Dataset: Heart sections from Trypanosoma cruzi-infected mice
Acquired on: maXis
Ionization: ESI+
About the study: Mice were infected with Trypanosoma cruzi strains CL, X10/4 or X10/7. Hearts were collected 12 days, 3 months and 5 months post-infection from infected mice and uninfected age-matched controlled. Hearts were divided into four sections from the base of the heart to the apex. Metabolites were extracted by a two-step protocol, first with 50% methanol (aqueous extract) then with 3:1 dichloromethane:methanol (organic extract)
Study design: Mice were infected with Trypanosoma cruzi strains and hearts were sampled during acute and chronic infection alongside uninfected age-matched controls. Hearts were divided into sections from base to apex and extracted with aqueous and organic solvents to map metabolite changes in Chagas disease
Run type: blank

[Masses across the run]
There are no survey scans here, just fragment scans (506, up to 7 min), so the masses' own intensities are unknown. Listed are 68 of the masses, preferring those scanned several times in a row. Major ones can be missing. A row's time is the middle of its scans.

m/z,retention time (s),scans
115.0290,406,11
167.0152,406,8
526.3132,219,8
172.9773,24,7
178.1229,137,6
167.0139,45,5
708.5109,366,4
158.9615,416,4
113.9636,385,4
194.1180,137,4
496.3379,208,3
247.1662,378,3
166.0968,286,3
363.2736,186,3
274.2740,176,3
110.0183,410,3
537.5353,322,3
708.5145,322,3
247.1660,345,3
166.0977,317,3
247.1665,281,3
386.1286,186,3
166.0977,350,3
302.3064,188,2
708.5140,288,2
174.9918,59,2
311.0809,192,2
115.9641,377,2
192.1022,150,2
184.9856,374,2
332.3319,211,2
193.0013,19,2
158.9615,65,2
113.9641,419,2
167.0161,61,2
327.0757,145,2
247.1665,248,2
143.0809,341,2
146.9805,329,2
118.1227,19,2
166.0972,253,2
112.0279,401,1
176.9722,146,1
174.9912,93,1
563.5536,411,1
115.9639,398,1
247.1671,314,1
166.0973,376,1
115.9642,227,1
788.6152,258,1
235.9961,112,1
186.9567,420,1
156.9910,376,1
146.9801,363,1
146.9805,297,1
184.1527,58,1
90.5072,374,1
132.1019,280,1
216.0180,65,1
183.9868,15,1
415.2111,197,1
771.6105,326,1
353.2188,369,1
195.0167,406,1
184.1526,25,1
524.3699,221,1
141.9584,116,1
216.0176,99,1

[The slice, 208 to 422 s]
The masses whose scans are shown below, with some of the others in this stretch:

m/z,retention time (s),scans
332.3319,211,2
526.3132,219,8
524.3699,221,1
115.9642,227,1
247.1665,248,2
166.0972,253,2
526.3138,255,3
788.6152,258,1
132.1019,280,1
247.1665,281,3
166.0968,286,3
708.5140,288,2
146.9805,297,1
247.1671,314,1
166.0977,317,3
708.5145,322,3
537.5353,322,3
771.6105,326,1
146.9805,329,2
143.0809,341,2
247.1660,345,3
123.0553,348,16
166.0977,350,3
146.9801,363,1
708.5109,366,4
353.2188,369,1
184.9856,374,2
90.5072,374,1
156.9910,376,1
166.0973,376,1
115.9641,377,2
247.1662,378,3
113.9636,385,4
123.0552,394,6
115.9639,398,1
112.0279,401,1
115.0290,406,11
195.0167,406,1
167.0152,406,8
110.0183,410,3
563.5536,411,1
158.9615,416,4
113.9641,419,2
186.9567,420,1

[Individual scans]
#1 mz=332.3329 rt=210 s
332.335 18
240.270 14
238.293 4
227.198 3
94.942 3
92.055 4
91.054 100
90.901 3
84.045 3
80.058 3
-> Likely Benzyl-dimethyl-tetradecylammonium, CCCCCCCCCCCCCC[N+](C)(C)Cc1ccccc1 or a close isomer (C23H42N, [M]+). Likely class: Benzene and substituted derivatives.
Annotated peaks:
- 91.054 C7H7+
- 240.270 C16H34N+ (C7H8 lost)
- 332.335 precursor

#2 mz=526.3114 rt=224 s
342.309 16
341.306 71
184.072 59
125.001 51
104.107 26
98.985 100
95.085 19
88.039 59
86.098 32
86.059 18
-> Likely the lipid LPS 18:0 (C24H48NO9P, [M+H]+).
Annotated peaks:
- 86.059 C4H8NO+
- 88.039 C3H6NO2+
- 95.085 C7H11+
- 98.985 H4O4P+
- 104.107 C5H14NO+
- 125.001 C2H6O4P+
- 184.072 C5H15NO4P+
- 341.306 C21H41O3+

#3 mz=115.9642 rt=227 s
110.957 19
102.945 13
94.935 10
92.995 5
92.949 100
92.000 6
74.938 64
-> Likely inorganic or metal-containing ion.

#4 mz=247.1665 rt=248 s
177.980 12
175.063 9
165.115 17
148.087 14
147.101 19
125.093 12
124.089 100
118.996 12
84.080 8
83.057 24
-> Composition C12H19N6+; not identified further. This scan alone may not settle the call. Some main peaks are unassigned, so the spectrum may be mixed.

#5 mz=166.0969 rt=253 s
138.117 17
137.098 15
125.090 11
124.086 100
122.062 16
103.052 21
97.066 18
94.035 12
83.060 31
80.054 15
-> Likely formula C8H11N3O ([M+H]+, ion C8H12N3O+). This scan alone may not settle the call.
Chance of each structure for C8H11N3O [M+H]+:
- 1-(1,4,5,7-tetrahydropyrazolo[5,4-c]pyridin-6-yl)ethanone, CC(=O)N1CCc2cn[nH]c2C1 0.12
- something else 0.88
Annotated peaks:
- 83.060 C4H7N2+ (C4H5NO lost)
- 97.066 C6H9O+ (C2H3N3 lost)
- 124.086 C6H10N3+ (C2H2O lost)

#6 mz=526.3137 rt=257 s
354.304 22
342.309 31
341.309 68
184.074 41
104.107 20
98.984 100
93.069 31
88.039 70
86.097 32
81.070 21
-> A weak lead: LPS 18:0, C24H48NO9P, [M+H]+.
Annotated peaks:
- 81.070 C6H9+
- 86.097 C5H12N+
- 88.039 C3H6NO2+
- 93.069 C7H9+
- 98.984 H4O4P+
- 104.107 C5H14NO+
- 184.074 C5H15NO4P+
- 354.304 C21H40NO3+

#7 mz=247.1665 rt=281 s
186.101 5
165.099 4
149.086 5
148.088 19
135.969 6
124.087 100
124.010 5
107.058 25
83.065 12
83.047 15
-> Ion formula probably C12H19N6+.
Annotated peaks:
- 124.087 C6H10N3+
- 148.088 C8H10N3+ (C4H9N3 lost)
- 186.101 C11H12N3+ (CH7N3 lost)

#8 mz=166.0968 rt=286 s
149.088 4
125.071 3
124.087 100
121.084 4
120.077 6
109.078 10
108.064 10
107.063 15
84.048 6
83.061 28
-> Likely formula C8H11N3O ([M+H]+, ion C8H12N3O+). This scan alone may not settle the call.
Annotated peaks:
- 83.061 C4H7N2+ (C4H5NO lost)
- 124.087 C6H10N3+ (C2H2O lost)

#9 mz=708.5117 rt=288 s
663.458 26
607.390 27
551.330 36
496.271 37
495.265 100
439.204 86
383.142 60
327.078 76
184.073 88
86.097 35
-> Neutral losses: C2H7N to 663.458. Fragments with one fitting formula: 86.097 C5H12N+.

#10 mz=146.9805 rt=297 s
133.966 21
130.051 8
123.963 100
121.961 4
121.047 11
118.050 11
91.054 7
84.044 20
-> Likely inorganic or metal-containing ion. This scan alone may not settle the call.

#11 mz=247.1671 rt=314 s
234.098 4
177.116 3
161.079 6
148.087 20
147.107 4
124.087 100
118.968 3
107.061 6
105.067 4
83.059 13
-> Ion formula probably C12H19N6+.
Annotated peaks:
- 83.059 C4H7N2+
- 107.061 C6H7N2+
- 124.087 C6H10N3+
- 148.087 C8H10N3+ (C4H9N3 lost)

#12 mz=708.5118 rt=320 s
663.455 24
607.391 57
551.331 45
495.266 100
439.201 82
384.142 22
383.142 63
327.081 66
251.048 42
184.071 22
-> Neutral losses: C2H7N to 663.455.

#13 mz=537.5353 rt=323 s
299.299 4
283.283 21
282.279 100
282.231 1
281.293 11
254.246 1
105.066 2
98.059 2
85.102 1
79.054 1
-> [M+H]+ of C34H68N2O2; a weak lead is N-[2-(hexadecanoylamino)ethyl]hexadecanamide, CCCCCCCCCCCCCCCC(=O)NCCNC(=O)CCCCCCCCCCCCCCC or something close to it. Likely class: Fatty Acyls.
Annotated peaks:
- 281.293 C18H37N2+
- 282.279 C18H36NO+

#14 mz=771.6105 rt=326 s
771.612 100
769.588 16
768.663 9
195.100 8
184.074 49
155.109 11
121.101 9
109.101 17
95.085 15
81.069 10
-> No confident match or formula.

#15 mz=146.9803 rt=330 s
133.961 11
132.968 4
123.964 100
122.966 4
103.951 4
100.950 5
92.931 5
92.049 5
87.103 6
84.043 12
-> Likely inorganic or metal-containing ion.

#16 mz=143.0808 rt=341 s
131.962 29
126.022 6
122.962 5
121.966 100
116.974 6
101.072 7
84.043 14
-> Ion formula probably C6H11N2O2+. Some main peaks are unassigned, so the spectrum may be mixed.

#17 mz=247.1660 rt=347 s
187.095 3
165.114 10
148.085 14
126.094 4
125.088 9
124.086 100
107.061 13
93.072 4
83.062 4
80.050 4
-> Ion formula probably C12H19N6+.
Annotated peaks:
- 83.062 C4H7N2+
- 107.061 C6H7N2+
- 124.086 C6H10N3+
- 165.114 C8H13N4+ (C4H6N2 lost)

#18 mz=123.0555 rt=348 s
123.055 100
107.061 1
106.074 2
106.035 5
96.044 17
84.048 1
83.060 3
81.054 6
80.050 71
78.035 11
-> Likely Nicotinamide, NC(=O)c1cccnc1 (C6H6N2O, [M+H]+). Likely class: Pyridines and derivatives.
Chance of each structure for C6H6N2O [M+H]+:
- Nicotinamide, NC(=O)c1cccnc1 0.89
- something else 0.11
Annotated peaks:
- 78.035 C5H4N+ (CH3NO lost)
- 80.050 C5H6N+ (HNCO lost)
- 96.044 C5H6NO+ (HCN lost)
- 123.055 precursor

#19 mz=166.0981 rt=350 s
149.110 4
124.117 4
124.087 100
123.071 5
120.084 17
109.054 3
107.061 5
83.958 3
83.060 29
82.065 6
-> Ion formula probably C8H12N3O+.
Annotated peaks:
- 82.065 C5H8N+ (C3H4N2O lost)
- 83.060 C4H7N2+ (C4H5NO lost)
- 107.061 C6H7N2+ (C2H5NO lost)
- 124.087 C6H10N3+ (C2H2O lost)

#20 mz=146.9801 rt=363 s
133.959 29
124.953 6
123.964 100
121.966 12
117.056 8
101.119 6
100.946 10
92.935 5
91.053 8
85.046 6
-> Likely inorganic or metal-containing ion.

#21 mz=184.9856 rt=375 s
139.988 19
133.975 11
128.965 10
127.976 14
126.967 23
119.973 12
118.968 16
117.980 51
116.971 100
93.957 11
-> Likely inorganic or metal-containing ion.

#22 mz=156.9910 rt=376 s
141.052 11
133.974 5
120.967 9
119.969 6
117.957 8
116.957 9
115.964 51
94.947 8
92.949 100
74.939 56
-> Likely inorganic or metal-containing ion.

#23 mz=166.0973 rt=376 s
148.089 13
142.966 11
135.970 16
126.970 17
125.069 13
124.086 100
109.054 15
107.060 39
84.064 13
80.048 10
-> Likely formula C8H11N3O ([M+H]+, ion C8H12N3O+).
Annotated peaks:
- 107.060 C6H7N2+ (C2H5NO lost)
- 124.086 C6H10N3+ (C2H2O lost)
- 148.089 C8H10N3+ (H2O lost)

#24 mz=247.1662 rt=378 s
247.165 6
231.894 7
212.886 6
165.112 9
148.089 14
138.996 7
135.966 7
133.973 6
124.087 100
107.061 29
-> Composition C12H19N6+; not identified further. This scan alone may not settle the call.
Annotated peaks:
- 107.061 C6H7N2+
- 124.087 C6H10N3+
- 165.112 C8H13N4+ (C4H6N2 lost)
- 247.165 precursor

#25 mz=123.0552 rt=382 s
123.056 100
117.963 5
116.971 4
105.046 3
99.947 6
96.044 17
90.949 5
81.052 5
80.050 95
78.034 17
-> Likely Nicotinamide, NC(=O)c1cccnc1 (C6H6N2O, [M+H]+). Likely class: Pyridines and derivatives.
Chance of each structure for C6H6N2O [M+H]+:
- Nicotinamide, NC(=O)c1cccnc1 0.85
- something else 0.15
Annotated peaks:
- 78.034 C5H4N+ (CH3NO lost)
- 80.050 C5H6N+ (HNCO lost)
- 96.044 C5H6NO+ (HCN lost)
- 123.056 precursor

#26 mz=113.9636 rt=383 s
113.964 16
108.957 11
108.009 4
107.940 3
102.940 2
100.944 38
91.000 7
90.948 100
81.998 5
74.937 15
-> Likely inorganic or metal-containing ion.

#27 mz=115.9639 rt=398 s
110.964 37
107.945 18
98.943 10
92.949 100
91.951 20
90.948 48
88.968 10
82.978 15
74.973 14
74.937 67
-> Reads as nickel adduct ion (NiC2H4NO+).

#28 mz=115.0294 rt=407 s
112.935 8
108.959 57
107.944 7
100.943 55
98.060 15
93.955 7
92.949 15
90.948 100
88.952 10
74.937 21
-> Likely inorganic or metal-containing ion.

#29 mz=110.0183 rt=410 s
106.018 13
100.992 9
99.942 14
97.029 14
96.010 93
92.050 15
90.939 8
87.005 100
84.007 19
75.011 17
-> Likely inorganic or metal-containing ion. This scan alone may not settle the call.

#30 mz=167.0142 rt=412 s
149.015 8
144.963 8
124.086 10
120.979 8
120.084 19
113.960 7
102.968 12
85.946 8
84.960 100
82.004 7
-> Likely inorganic or metal-containing ion.

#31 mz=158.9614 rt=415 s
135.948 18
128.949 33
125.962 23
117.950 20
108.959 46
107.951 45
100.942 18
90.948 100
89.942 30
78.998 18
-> Likely salt cluster ion.

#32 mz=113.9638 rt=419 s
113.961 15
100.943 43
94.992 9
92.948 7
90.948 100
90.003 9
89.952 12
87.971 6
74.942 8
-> Likely inorganic or metal-containing ion.

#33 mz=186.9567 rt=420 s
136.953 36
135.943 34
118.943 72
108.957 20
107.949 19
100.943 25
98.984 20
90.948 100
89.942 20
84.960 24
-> Likely inorganic or metal-containing ion. This scan alone may not settle the call.

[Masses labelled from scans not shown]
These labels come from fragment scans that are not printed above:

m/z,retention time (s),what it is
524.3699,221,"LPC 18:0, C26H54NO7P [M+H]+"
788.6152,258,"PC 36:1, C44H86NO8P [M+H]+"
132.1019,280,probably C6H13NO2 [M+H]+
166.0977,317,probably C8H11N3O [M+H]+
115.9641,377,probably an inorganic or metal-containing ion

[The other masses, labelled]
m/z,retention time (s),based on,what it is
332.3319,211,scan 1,"likely Benzyl-dimethyl-tetradecylammonium or an isomer, C23H42N [M]+, usually a lab contaminant"
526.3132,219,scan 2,"likely LPS 18:0, C24H48NO9P [M+H]+"
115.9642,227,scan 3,probably an inorganic or metal-containing ion
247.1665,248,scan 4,probably C12H19N6+ (the spectrum may be mixed)
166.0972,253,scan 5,probably C8H11N3O [M+H]+
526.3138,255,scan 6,"tentatively LPS 18:0, C24H48NO9P [M+H]+"
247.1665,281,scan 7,tentatively C12H19N6+
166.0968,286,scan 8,probably C8H11N3O [M+H]+
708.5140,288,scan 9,unknown
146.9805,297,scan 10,probably an inorganic or metal-containing ion
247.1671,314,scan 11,tentatively C12H19N6+
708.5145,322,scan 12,unknown
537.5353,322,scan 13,"tentatively N-[2-(hexadecanoylamino)ethyl]hexadecanamide or an isomer, C34H68N2O2 [M+H]+, usually a lab contaminant"
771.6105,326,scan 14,unknown
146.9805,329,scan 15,probably an inorganic or metal-containing ion
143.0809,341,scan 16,tentatively C6H11N2O2+ (the spectrum may be mixed)
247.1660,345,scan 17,tentatively C12H19N6+
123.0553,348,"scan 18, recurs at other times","likely Nicotinamide, C6H6N2O [M+H]+ (perhaps background, or a peak's tail)"
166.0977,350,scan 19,tentatively C8H12N3O+
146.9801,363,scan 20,probably an inorganic or metal-containing ion
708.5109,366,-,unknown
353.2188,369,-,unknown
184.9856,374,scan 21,probably an inorganic or metal-containing ion
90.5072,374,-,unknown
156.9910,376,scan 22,probably an inorganic or metal-containing ion
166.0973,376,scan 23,probably C8H11N3O [M+H]+
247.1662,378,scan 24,probably C12H19N6+
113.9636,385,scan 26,probably an inorganic or metal-containing ion
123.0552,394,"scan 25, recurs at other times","likely Nicotinamide, C6H6N2O [M+H]+ (perhaps background, or a peak's tail)"
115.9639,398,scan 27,probably a nickel adduct ion
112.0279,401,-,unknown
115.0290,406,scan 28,probably an inorganic or metal-containing ion
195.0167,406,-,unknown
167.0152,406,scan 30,probably an inorganic or metal-containing ion
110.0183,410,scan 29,probably an inorganic or metal-containing ion
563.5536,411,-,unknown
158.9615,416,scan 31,probably a salt cluster ion
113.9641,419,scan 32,probably an inorganic or metal-containing ion
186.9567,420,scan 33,probably an inorganic or metal-containing ion